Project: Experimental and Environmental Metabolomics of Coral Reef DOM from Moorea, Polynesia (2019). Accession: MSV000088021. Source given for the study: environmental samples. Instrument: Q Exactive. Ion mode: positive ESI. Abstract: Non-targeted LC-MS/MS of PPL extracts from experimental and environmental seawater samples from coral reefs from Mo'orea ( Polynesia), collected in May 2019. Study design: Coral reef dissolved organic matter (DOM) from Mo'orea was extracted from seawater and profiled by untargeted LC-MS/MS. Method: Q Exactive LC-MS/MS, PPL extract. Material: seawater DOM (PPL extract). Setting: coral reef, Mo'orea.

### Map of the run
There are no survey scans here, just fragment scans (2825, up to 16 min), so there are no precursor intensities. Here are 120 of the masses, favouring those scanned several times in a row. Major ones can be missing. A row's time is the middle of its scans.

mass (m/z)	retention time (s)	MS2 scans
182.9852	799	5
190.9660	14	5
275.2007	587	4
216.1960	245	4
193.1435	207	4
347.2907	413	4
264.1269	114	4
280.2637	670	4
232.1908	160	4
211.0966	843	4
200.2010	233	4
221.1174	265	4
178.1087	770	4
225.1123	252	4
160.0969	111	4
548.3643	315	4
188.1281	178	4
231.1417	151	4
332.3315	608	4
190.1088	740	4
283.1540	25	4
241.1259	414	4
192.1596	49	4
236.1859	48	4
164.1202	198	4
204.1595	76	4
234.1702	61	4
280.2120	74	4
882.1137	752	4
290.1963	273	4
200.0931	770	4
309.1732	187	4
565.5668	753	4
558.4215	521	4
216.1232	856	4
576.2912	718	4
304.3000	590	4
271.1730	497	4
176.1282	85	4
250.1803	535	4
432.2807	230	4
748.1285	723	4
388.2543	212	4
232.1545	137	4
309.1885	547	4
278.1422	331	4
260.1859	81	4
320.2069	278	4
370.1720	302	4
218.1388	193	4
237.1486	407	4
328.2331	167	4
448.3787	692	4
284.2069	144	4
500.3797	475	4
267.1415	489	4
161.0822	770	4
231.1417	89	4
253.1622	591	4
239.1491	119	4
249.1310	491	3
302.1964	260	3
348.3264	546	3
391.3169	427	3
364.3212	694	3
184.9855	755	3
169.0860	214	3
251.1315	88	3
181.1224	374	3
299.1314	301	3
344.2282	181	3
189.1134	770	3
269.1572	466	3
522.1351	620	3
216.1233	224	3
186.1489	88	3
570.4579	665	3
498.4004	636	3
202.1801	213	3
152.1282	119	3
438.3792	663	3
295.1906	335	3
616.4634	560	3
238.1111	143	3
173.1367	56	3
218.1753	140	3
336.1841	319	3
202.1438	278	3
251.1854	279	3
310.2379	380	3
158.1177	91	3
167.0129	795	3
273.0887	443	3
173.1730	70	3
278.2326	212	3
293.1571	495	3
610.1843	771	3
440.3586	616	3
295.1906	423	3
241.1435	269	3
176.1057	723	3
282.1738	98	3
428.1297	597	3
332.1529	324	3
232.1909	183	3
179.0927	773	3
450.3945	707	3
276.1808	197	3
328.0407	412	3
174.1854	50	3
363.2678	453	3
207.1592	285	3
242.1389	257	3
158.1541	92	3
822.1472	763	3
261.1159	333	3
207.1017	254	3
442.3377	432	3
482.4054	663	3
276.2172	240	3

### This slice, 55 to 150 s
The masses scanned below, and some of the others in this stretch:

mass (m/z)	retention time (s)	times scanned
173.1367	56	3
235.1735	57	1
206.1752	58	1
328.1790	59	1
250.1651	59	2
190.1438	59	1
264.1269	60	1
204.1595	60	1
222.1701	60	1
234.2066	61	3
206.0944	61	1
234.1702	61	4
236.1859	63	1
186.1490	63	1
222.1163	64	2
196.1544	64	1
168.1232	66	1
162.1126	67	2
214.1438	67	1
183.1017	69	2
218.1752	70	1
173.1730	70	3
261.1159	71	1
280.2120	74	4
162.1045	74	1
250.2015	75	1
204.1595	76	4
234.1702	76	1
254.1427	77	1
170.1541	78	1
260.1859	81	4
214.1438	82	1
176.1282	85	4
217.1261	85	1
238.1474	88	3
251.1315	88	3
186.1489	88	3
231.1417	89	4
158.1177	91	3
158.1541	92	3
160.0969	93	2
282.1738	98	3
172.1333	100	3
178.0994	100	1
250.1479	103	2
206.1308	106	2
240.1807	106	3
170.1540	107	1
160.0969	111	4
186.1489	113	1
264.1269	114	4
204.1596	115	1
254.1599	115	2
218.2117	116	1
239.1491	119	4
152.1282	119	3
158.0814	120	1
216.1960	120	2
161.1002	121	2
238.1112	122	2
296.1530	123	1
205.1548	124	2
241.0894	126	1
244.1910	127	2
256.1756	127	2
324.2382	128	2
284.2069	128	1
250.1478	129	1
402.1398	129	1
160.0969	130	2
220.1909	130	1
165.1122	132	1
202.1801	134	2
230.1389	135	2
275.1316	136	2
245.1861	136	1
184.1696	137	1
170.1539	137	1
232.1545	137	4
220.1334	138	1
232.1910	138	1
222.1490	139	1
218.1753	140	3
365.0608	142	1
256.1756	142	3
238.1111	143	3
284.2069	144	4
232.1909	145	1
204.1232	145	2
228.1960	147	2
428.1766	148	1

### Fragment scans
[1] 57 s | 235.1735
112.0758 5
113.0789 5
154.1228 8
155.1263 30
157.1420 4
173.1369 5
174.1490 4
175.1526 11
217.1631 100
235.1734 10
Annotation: The ion is C11H24NO4+. The selected precursor is its M+1 isotope peak.

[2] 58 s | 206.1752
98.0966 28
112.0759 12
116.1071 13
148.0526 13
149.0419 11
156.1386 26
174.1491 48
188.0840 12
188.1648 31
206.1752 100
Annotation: The ion is C10H24NO3+. (p = 1.00).
Peak assignments:
  206.1752: C10H24NO3+ (precursor)
  188.1648: C10H22NO2+ (H2O lost)
  174.1491: C9H20NO2+ (CH4O lost)
  156.1386: C9H18NO+
  116.1071: C6H14NO+ (C4H10O2 lost)
  112.0759: C6H10NO+
  98.0966: C6H12N+

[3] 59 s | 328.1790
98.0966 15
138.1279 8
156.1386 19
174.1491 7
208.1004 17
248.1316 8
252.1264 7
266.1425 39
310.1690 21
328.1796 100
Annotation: Mass differences fit H2O to 310.1690. Fragments with one fitting formula: 174.1491 C9H20NO2+, 156.1386 C9H18NO+, 138.1279 C9H16N+, 98.0966 C6H12N+. Formula candidates: C13H30NO6S+, score 0.19. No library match.

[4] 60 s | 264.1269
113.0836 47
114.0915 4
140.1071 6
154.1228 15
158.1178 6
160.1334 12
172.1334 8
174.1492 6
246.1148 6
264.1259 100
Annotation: Formula candidates: C11H22NO4S+, score 0.89. Top candidate: [M+H]+ of C11H21NO4S. Assuming C11H22NO4S+: assigned ions: 174.1492 C9H20NO2+, 172.1334 C9H18NO2+, 160.1334 C8H18NO2+, 158.1178 C8H16NO2+, 154.1228 C9H16NO+, 140.1071 C8H14NO+, 114.0915 C6H12NO+. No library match.

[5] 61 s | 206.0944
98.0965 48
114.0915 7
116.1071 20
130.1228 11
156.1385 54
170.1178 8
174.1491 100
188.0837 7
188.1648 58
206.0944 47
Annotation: Fragments with one fitting formula: 170.1178 C9H16NO2+, 130.1228 C7H16NO+, 116.1071 C6H14NO+, 114.0915 C6H12NO+, 98.0965 C6H12N+. Formula: undetermined. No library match.

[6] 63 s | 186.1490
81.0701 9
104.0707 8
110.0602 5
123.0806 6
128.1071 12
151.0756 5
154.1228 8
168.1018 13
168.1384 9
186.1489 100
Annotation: Ion C10H20NO2+, likely [M+H]+ of C10H19NO2; structure open. (p = 0.78).
Peak assignments:
  186.1489: C10H20NO2+ (precursor)
  168.1384: C10H18NO+ (H2O lost)
  154.1228: C9H16NO+ (CH4O lost)
  128.1071: C7H14NO+ (C3H6O lost)
  104.0707: C4H10NO2+ (C6H10 lost)
  81.0701: C6H9+

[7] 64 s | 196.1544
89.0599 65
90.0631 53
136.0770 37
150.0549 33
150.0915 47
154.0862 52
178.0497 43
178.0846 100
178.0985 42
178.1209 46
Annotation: Ion formula probably C8H22NO4+. This scan alone may not settle the call.

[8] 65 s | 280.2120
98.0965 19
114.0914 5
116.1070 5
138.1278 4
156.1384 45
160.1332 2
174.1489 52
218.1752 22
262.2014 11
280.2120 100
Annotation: Ion C13H30NO5+, likely [M+H]+ of C13H29NO5; structure open. (p = 0.99).
Peak assignments:
  280.2120: C13H30NO5+ (precursor)
  262.2014: C13H28NO4+ (H2O lost)
  218.1752: C11H24NO3+ (C2H6O2 lost)
  174.1489: C9H20NO2+
  160.1332: C8H18NO2+
  138.1278: C9H16N+
  116.1070: C6H14NO+
  114.0914: C6H12NO+
  98.0965: C6H12N+

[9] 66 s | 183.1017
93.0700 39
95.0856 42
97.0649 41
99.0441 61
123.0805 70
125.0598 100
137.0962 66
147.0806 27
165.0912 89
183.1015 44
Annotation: The ion is C10H15O3+. (p = 1.00).
Peak assignments:
  183.1015: C10H15O3+ (precursor)
  165.0912: C10H13O2+ (H2O lost)
  147.0806: C10H11O+ (2 H2O lost)
  137.0962: C9H13O+ (CH2O2 lost)
  125.0598: C7H9O2+ (C3H6O lost)
  99.0441: C5H7O2+ (C5H8O lost)
  97.0649: C6H9O+ (C4H6O2 lost)
  95.0856: C7H11+ (C3H4O3 lost)
  93.0700: C7H9+ (C3H6O3 lost)

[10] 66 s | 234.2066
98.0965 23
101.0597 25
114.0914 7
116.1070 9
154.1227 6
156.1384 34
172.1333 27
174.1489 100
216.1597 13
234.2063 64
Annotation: The ion is C12H28NO3+. (p = 1.00).
Peak assignments:
  234.2063: C12H28NO3+ (precursor)
  174.1489: C9H20NO2+ (C3H8O lost)
  172.1333: C9H18NO2+
  156.1384: C9H18NO+
  154.1227: C9H16NO+
  116.1070: C6H14NO+
  114.0914: C6H12NO+
  101.0597: C5H9O2+
  98.0965: C6H12N+

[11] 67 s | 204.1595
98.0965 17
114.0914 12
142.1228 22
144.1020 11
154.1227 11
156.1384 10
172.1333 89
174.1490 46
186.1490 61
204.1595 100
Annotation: The ion is C10H22NO3+. (p = 0.99).
Peak assignments:
  204.1595: C10H22NO3+ (precursor)
  186.1490: C10H20NO2+ (H2O lost)
  174.1490: C9H20NO2+ (CH2O lost)
  172.1333: C9H18NO2+ (CH4O lost)
  156.1384: C9H18NO+ (CH4O2 lost)
  154.1227: C9H16NO+
  144.1020: C7H14NO2+ (C3H8O lost)
  142.1228: C8H16NO+ (C2H6O2 lost)
  114.0914: C6H12NO+ (C4H10O2 lost)
  98.0965: C6H12N+

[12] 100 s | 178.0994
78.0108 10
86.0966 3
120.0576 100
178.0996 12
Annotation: Ion formula probably C8H17ClNO+. (p = 0.69).
Peak assignments:
  178.0996: C8H17ClNO+ (precursor)
  120.0576: C5H11ClN+ (C3H6O lost)
  78.0108: C2H5ClN+

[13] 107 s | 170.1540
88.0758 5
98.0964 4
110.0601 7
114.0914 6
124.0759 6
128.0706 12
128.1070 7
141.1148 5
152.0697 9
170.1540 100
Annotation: Ion C10H20NO+, likely [M+H]+ of C10H19NO; structure open. (p = 0.78).
Peak assignments:
  170.1540: C10H20NO+ (precursor)
  128.1070: C7H14NO+ (C3H6 lost)
  114.0914: C6H12NO+ (C4H8 lost)
  98.0964: C6H12N+ (C4H8O lost)
  88.0758: C4H10NO+ (C6H10 lost)

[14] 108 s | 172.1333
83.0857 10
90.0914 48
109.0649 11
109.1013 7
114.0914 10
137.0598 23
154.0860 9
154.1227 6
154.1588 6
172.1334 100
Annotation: Ion C9H18NO2+, likely [M+H]+ of C9H17NO2; structure open. (p = 0.76).
Peak assignments:
  172.1334: C9H18NO2+ (precursor)
  154.1227: C9H16NO+ (H2O lost)
  114.0914: C6H12NO+ (C3H6O lost)
  109.1013: C8H13+ (CH5NO2 lost)
  109.0649: C7H9O+
  90.0914: C4H12NO+ (C5H6O lost)
  83.0857: C6H11+ (C3H7NO2 lost)

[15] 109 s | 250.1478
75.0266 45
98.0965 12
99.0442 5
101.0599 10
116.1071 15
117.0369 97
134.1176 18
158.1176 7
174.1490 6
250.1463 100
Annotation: Fragments with one fitting formula: 174.1490 C9H20NO2+, 158.1176 C8H16NO2+, 134.1176 C6H16NO2+, 116.1071 C6H14NO+, 101.0599 C5H9O2+, 98.0965 C6H12N+. Formula candidates: C11H24NO3S+, score 0.20. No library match.

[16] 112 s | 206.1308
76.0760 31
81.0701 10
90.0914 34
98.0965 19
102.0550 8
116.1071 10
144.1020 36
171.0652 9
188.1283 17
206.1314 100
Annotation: Fragments with one fitting formula: 116.1071 C6H14NO+, 98.0965 C6H12N+, 90.0914 C4H12NO+, 81.0701 C6H9+, 76.0760 C3H10NO+. Formula: undetermined. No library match.

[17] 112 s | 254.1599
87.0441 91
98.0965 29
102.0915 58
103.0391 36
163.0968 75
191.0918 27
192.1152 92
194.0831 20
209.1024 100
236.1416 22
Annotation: Mass differences fit C2H7N to 209.1024, C3H9NO2 to 163.0968. Fragments with one fitting formula: 163.0968 C7H15O4+, 102.0915 C5H12NO+. Formula: undetermined. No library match.

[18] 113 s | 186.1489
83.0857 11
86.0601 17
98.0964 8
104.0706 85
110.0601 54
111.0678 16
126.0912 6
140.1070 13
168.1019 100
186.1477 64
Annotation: Ion C10H20NO2+, likely [M+H]+ of C10H19NO2; structure open.

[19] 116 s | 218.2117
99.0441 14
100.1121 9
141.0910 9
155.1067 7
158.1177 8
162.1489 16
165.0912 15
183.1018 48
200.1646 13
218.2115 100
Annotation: Ion formula probably C12H28NO2+.

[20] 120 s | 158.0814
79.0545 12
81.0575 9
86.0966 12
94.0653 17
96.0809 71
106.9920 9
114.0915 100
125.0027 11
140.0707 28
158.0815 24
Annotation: The ion is C7H12NO3+. (p = 1.00).
Peak assignments:
  158.0815: C7H12NO3+ (precursor)
  140.0707: C7H10NO2+ (H2O lost)
  114.0915: C6H12NO+ (CO2 lost)
  96.0809: C6H10N+ (CH2O3 lost)
  94.0653: C6H8N+ (CH2O2 + H2O lost)
  86.0966: C5H12N+ (C2O3 lost)
  79.0545: C6H7+ (CH5NO3 lost)

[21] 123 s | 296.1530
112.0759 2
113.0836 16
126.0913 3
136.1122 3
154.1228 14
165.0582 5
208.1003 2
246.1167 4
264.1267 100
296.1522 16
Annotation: Mass differences fit CH4O to 264.1267. Formula candidates: C12H26NO5S+, score 0.85. Top candidate: [M+H]+ of C12H25NO5S. Assuming C12H26NO5S+: peaks explained: 264.1267 C11H22NO4S+, 246.1167 C11H20NO3S+, 165.0582 C6H13O3S+, 154.1228 C9H16NO+. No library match.

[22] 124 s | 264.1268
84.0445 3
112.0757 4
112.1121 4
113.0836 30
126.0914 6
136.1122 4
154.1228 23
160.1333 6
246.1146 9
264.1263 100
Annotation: The ion is C11H22NO4S+. (p = 0.91). Likely class: Fatty Acyls. This scan alone may not settle the call.
Peak assignments:
  264.1263: C11H22NO4S+ (precursor)
  160.1333: C8H18NO2+
  154.1228: C9H16NO+
  136.1122: C9H14N+
  126.0914: C7H12NO+
  112.1121: C7H14N+
  112.0757: C6H10NO+
  84.0445: C4H6NO+

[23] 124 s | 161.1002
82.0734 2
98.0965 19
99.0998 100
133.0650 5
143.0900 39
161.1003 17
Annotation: The ion is C7H14NO3+. The selected precursor is its M+1 isotope peak.

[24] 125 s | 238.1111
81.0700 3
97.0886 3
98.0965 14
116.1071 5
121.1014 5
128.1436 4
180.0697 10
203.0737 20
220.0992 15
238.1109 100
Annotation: The ion is C9H20NO4S+. (p = 0.91).
Peak assignments:
  238.1109: C9H20NO4S+ (precursor)
  203.0737: C9H15O3S+ (H2O + NH3 lost)
  180.0697: C6H14NO3S+ (C3H6O lost)
  128.1436: C8H18N+
  116.1071: C6H14NO+
  98.0965: C6H12N+
  81.0700: C6H9+

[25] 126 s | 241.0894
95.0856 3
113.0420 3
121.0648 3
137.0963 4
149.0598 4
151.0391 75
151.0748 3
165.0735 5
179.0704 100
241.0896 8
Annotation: Ion formula probably C12H17O3S+. (p = 0.84).
Peak assignments:
  241.0896: C12H17O3S+ (precursor)
  179.0704: C10H11O3+ (C2H6S lost)
  165.0735: C10H13S+ (C2H4O3 lost)
  151.0391: C8H7O3+ (C4H10S lost)
  137.0963: C9H13O+
Chance of each structure for C12H17O3S [M]+:
  COc1cc(C(=O)CC[S+](C)C)ccc1O (in silico) 14%
  other 86%

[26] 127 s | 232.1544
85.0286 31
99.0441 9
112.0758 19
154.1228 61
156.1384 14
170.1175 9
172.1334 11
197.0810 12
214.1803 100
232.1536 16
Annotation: Ion formula probably C11H22NO4+. (p = 0.88).
Peak assignments:
  232.1536: C11H22NO4+ (precursor)
  172.1334: C9H18NO2+ (C2H4O2 lost)
  170.1175: C9H16NO2+ (C2H6O2 lost)
  156.1384: C9H18NO+ (C2H4O3 lost)
  154.1228: C9H16NO+ (C2H6O3 lost)
  112.0758: C6H10NO+
  99.0441: C5H7O2+
  85.0286: C4H5O2+

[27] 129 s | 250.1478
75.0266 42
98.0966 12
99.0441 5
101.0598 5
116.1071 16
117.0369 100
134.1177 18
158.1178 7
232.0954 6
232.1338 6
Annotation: Formula candidates: C11H24NO3S+, score 0.53. Top candidate: [M+H]+ of C11H23NO3S. Assuming C11H24NO3S+: assigned ions: 158.1178 C8H16NO2+, 134.1177 C6H16NO2+, 117.0369 C5H9OS+, 116.1071 C6H14NO+, 101.0598 C5H9O2+, 99.0441 C5H7O2+, 98.0966 C6H12N+, 75.0266 C3H7S+. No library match.

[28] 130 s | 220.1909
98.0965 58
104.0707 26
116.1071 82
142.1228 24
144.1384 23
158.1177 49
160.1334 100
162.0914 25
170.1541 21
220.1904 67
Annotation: The ion is C11H26NO3+. (p = 0.94).
Peak assignments:
  220.1904: C11H26NO3+ (precursor)
  170.1541: C10H20NO+
  160.1334: C8H18NO2+ (C3H8O lost)
  158.1177: C8H16NO2+
  144.1384: C8H18NO+ (C3H8O2 lost)
  142.1228: C8H16NO+
  116.1071: C6H14NO+
  104.0707: C4H10NO2+
  98.0965: C6H12N+

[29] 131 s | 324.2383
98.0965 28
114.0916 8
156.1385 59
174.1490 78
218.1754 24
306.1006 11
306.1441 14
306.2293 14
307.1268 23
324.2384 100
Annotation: Ion C15H34NO6+, likely [M+H]+ of C15H33NO6; structure open. (p = 0.86).
Peak assignments:
  324.2384: C15H34NO6+ (precursor)
  218.1754: C11H24NO3+
  174.1490: C9H20NO2+
  156.1385: C9H18NO+
  114.0916: C6H12NO+
  98.0965: C6H12N+

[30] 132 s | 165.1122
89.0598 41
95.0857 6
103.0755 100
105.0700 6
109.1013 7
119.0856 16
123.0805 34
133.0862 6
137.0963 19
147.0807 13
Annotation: Tentatively Triethylene glycol monomethyl ether, COCCOCCOCCO or a related isomer (C7H16O4, [M+H]+). (p = 0.51).
Peak assignments:
  133.0862: C6H13O3+ (CH4O lost)
  103.0755: C5H11O2+ (C2H6O2 lost)
  89.0598: C4H9O2+ (C3H8O2 lost)
Chance of each structure for C7H16O4 [M+H]+:
  Triethylene glycol monomethyl ether, COCCOCCOCCO 10%
  other 90%

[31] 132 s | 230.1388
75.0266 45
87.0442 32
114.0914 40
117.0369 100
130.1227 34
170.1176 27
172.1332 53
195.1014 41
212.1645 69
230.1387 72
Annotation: The ion is C11H20NO4+. (p = 0.95).
Peak assignments:
  230.1387: C11H20NO4+ (precursor)
  195.1014: C11H15O3+ (H2O + NH3 lost)
  172.1332: C9H18NO2+ (C2H2O2 lost)
  170.1176: C9H16NO2+ (C2H4O2 lost)
  87.0442: C4H7O2+

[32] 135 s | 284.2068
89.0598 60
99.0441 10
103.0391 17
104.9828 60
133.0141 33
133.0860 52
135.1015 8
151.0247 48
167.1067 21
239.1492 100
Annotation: Ion C12H30NO6+, likely [M+NH4]+ of C12H26O6; structure open. This scan alone may not settle the call. (p = 0.86).
Peak assignments:
  239.1492: C10H23O6+ (C2H7N lost)
  167.1067: C10H15O2+
  135.1015: C6H15O3+
  133.0860: C6H13O3+
  103.0391: C4H7O3+
  99.0441: C5H7O2+
  89.0598: C4H9O2+
Chance of each structure for C12H26O6 [M+NH4]+:
  3,6,9,12,15-Pentaoxaheptadecan-1-ol, CCOCCOCCOCCOCCOCCO 49%
  other 51%

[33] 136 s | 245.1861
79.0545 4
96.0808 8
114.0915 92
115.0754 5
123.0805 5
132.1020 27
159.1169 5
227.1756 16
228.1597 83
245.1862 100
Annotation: [M+H]+ of C12H24N2O3, probably N-(6-aminohexanoyl)-6-aminohexanoic acid, NCCCCCC(=O)NCCCCCC(=O)O. (p = 0.73).
Peak assignments:
  245.1862: C12H25N2O3+ (precursor)
  228.1597: C12H22NO3+ (NH3 lost)
  227.1756: C12H23N2O2+ (H2O lost)
  132.1020: C6H14NO2+
  115.0754: C6H11O2+
  114.0915: C6H12NO+
  96.0808: C6H10N+
  79.0545: C6H7+
Chance of each structure for C12H24N2O3 [M+H]+:
  N-(6-aminohexanoyl)-6-aminohexanoic acid, NCCCCCC(=O)NCCCCCC(=O)O 73%
  other 27%

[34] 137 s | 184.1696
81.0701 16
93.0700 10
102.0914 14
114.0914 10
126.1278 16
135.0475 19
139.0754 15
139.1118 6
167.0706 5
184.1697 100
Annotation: The ion is C11H22NO+.

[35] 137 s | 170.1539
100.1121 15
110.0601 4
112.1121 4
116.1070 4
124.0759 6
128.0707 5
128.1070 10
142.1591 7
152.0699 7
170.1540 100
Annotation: The ion is C10H20NO+. (p = 1.00).
Peak assignments:
  170.1540: C10H20NO+ (precursor)
  142.1591: C9H20N+ (CO lost)
  128.1070: C7H14NO+ (C3H6 lost)
  116.1070: C6H14NO+ (C4H6 lost)
  112.1121: C7H14N+ (C3H6O lost)
  100.1121: C6H14N+ (C4H6O lost)

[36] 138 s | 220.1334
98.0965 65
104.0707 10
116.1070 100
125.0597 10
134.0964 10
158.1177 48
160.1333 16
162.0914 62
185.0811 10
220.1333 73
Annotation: The ion is C13H18NO2+. (p = 0.96).
Peak assignments:
  220.1333: C13H18NO2+ (precursor)
  162.0914: C10H12NO+ (C3H6O lost)
  134.0964: C9H12N+ (C4H6O2 lost)
  125.0597: C7H9O2+ (C6H9N lost)
  116.1070: C6H14NO+
  104.0707: C4H10NO2+
  98.0965: C6H12N+

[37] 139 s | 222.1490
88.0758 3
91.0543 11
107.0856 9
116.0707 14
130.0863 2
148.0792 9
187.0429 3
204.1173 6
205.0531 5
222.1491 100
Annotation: The ion is C13H20NO2+. (p = 0.99).
Peak assignments:
  222.1491: C13H20NO2+ (precursor)
  130.0863: C6H12NO2+ (C7H8 lost)
  116.0707: C5H10NO2+
  107.0856: C8H11+
  91.0543: C7H7+
  88.0758: C4H10NO+

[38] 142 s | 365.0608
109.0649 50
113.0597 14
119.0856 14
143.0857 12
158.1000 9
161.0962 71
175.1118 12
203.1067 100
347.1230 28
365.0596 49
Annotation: Fragments with one fitting formula: 143.0857 C11H11+, 119.0856 C9H11+, 113.0597 C6H9O2+, 109.0649 C7H9O+. Formula candidates: C15H18BrN4O2+, score 0.24. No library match.

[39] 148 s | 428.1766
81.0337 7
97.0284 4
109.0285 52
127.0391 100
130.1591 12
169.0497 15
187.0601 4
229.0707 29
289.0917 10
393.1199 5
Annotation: Ion C16H30NO12+, likely [M+NH4]+ of C16H26O12; structure open. (p = 1.00).
Peak assignments:
  229.0707: C10H13O6+
  187.0601: C8H11O5+
  169.0497: C8H9O4+
  127.0391: C6H7O3+
  109.0285: C6H5O2+
  97.0284: C5H5O2+
  81.0337: C5H5O+
Chance of each structure for C16H26O12 [M+NH4]+:
  CC(=O)OCC1OC(OCC(O)C(O)CO)C(OC(C)=O)C(OC(C)=O)C1O 10%
  CC(=O)OCC1OC(OCC(O)C(O)CO)C(O)C(OC(C)=O)C1OC(C)=O (in silico) 5%
  other 85%

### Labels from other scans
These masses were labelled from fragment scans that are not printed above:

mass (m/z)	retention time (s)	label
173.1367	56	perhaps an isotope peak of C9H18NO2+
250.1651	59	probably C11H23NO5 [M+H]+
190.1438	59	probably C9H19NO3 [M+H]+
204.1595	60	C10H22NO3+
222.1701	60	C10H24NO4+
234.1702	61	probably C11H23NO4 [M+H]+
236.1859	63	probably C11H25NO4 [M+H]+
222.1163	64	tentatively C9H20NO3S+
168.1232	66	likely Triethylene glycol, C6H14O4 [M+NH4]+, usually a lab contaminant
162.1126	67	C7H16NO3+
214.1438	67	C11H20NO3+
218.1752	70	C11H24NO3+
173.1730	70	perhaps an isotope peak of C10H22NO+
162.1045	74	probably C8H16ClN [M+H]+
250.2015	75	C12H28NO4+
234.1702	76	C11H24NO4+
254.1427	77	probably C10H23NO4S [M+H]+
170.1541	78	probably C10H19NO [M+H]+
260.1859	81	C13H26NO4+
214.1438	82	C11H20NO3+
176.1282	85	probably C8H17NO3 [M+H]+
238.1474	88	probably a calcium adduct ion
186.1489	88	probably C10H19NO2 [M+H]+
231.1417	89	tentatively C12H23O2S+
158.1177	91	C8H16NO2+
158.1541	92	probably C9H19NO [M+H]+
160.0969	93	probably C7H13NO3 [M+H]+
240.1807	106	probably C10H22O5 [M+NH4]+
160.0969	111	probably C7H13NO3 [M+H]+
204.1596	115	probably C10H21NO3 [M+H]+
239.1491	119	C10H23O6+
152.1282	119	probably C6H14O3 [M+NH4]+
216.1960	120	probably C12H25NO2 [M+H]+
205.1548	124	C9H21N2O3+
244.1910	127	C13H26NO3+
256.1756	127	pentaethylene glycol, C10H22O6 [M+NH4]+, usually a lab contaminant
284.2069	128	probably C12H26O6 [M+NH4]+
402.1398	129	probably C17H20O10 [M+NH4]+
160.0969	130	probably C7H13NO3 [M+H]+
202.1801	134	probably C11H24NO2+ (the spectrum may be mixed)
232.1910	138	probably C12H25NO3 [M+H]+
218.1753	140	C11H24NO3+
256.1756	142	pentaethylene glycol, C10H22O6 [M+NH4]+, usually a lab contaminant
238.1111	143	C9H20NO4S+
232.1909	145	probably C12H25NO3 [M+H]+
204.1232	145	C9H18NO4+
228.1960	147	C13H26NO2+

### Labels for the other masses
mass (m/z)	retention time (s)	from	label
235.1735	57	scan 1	perhaps an isotope peak of C11H24NO4+
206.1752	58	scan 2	C10H24NO3+
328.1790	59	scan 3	unknown
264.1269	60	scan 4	unknown
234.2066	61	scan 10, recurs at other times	C12H28NO3+ (perhaps background, or a peak's tail)
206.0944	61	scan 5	unknown
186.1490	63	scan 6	probably C10H19NO2 [M+H]+
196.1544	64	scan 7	tentatively C8H22NO4+
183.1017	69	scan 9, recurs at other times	C10H15O3+ (perhaps background, or a peak's tail)
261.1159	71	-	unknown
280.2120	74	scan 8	probably C13H29NO5 [M+H]+
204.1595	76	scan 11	C10H22NO3+
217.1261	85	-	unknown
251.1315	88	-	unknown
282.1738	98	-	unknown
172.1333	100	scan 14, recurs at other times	probably C9H17NO2 [M+H]+ (perhaps background, or a peak's tail)
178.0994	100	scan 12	tentatively C8H17ClNO+
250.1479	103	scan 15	unknown
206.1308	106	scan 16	unknown
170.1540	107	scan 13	probably C10H19NO [M+H]+
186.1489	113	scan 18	probably C10H19NO2 [M+H]+
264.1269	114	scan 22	probably C11H22NO4S+
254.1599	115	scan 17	unknown
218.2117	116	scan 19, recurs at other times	tentatively C12H28NO2+ (perhaps background, or a peak's tail)
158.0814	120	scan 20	C7H12NO3+
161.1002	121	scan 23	perhaps an isotope peak of C7H14NO3+
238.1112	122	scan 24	C9H20NO4S+
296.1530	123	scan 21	unknown
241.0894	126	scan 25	tentatively C12H17O3S+
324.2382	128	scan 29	probably C15H33NO6 [M+H]+
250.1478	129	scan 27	unknown
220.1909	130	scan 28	C11H26NO3+
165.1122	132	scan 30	tentatively Triethylene glycol monomethyl ether or an isomer, C7H16O4 [M+H]+, usually a lab contaminant
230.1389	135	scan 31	C11H20NO4+
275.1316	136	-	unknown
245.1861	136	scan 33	likely N-(6-aminohexanoyl)-6-aminohexanoic acid, C12H24N2O3 [M+H]+, usually a lab contaminant
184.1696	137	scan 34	probably C11H22NO+
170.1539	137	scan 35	C10H20NO+
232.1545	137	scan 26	tentatively C11H22NO4+
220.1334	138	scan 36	C13H18NO2+
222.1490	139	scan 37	C13H20NO2+
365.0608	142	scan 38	unknown
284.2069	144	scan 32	probably C12H26O6 [M+NH4]+
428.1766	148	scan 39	probably C16H26O12 [M+NH4]+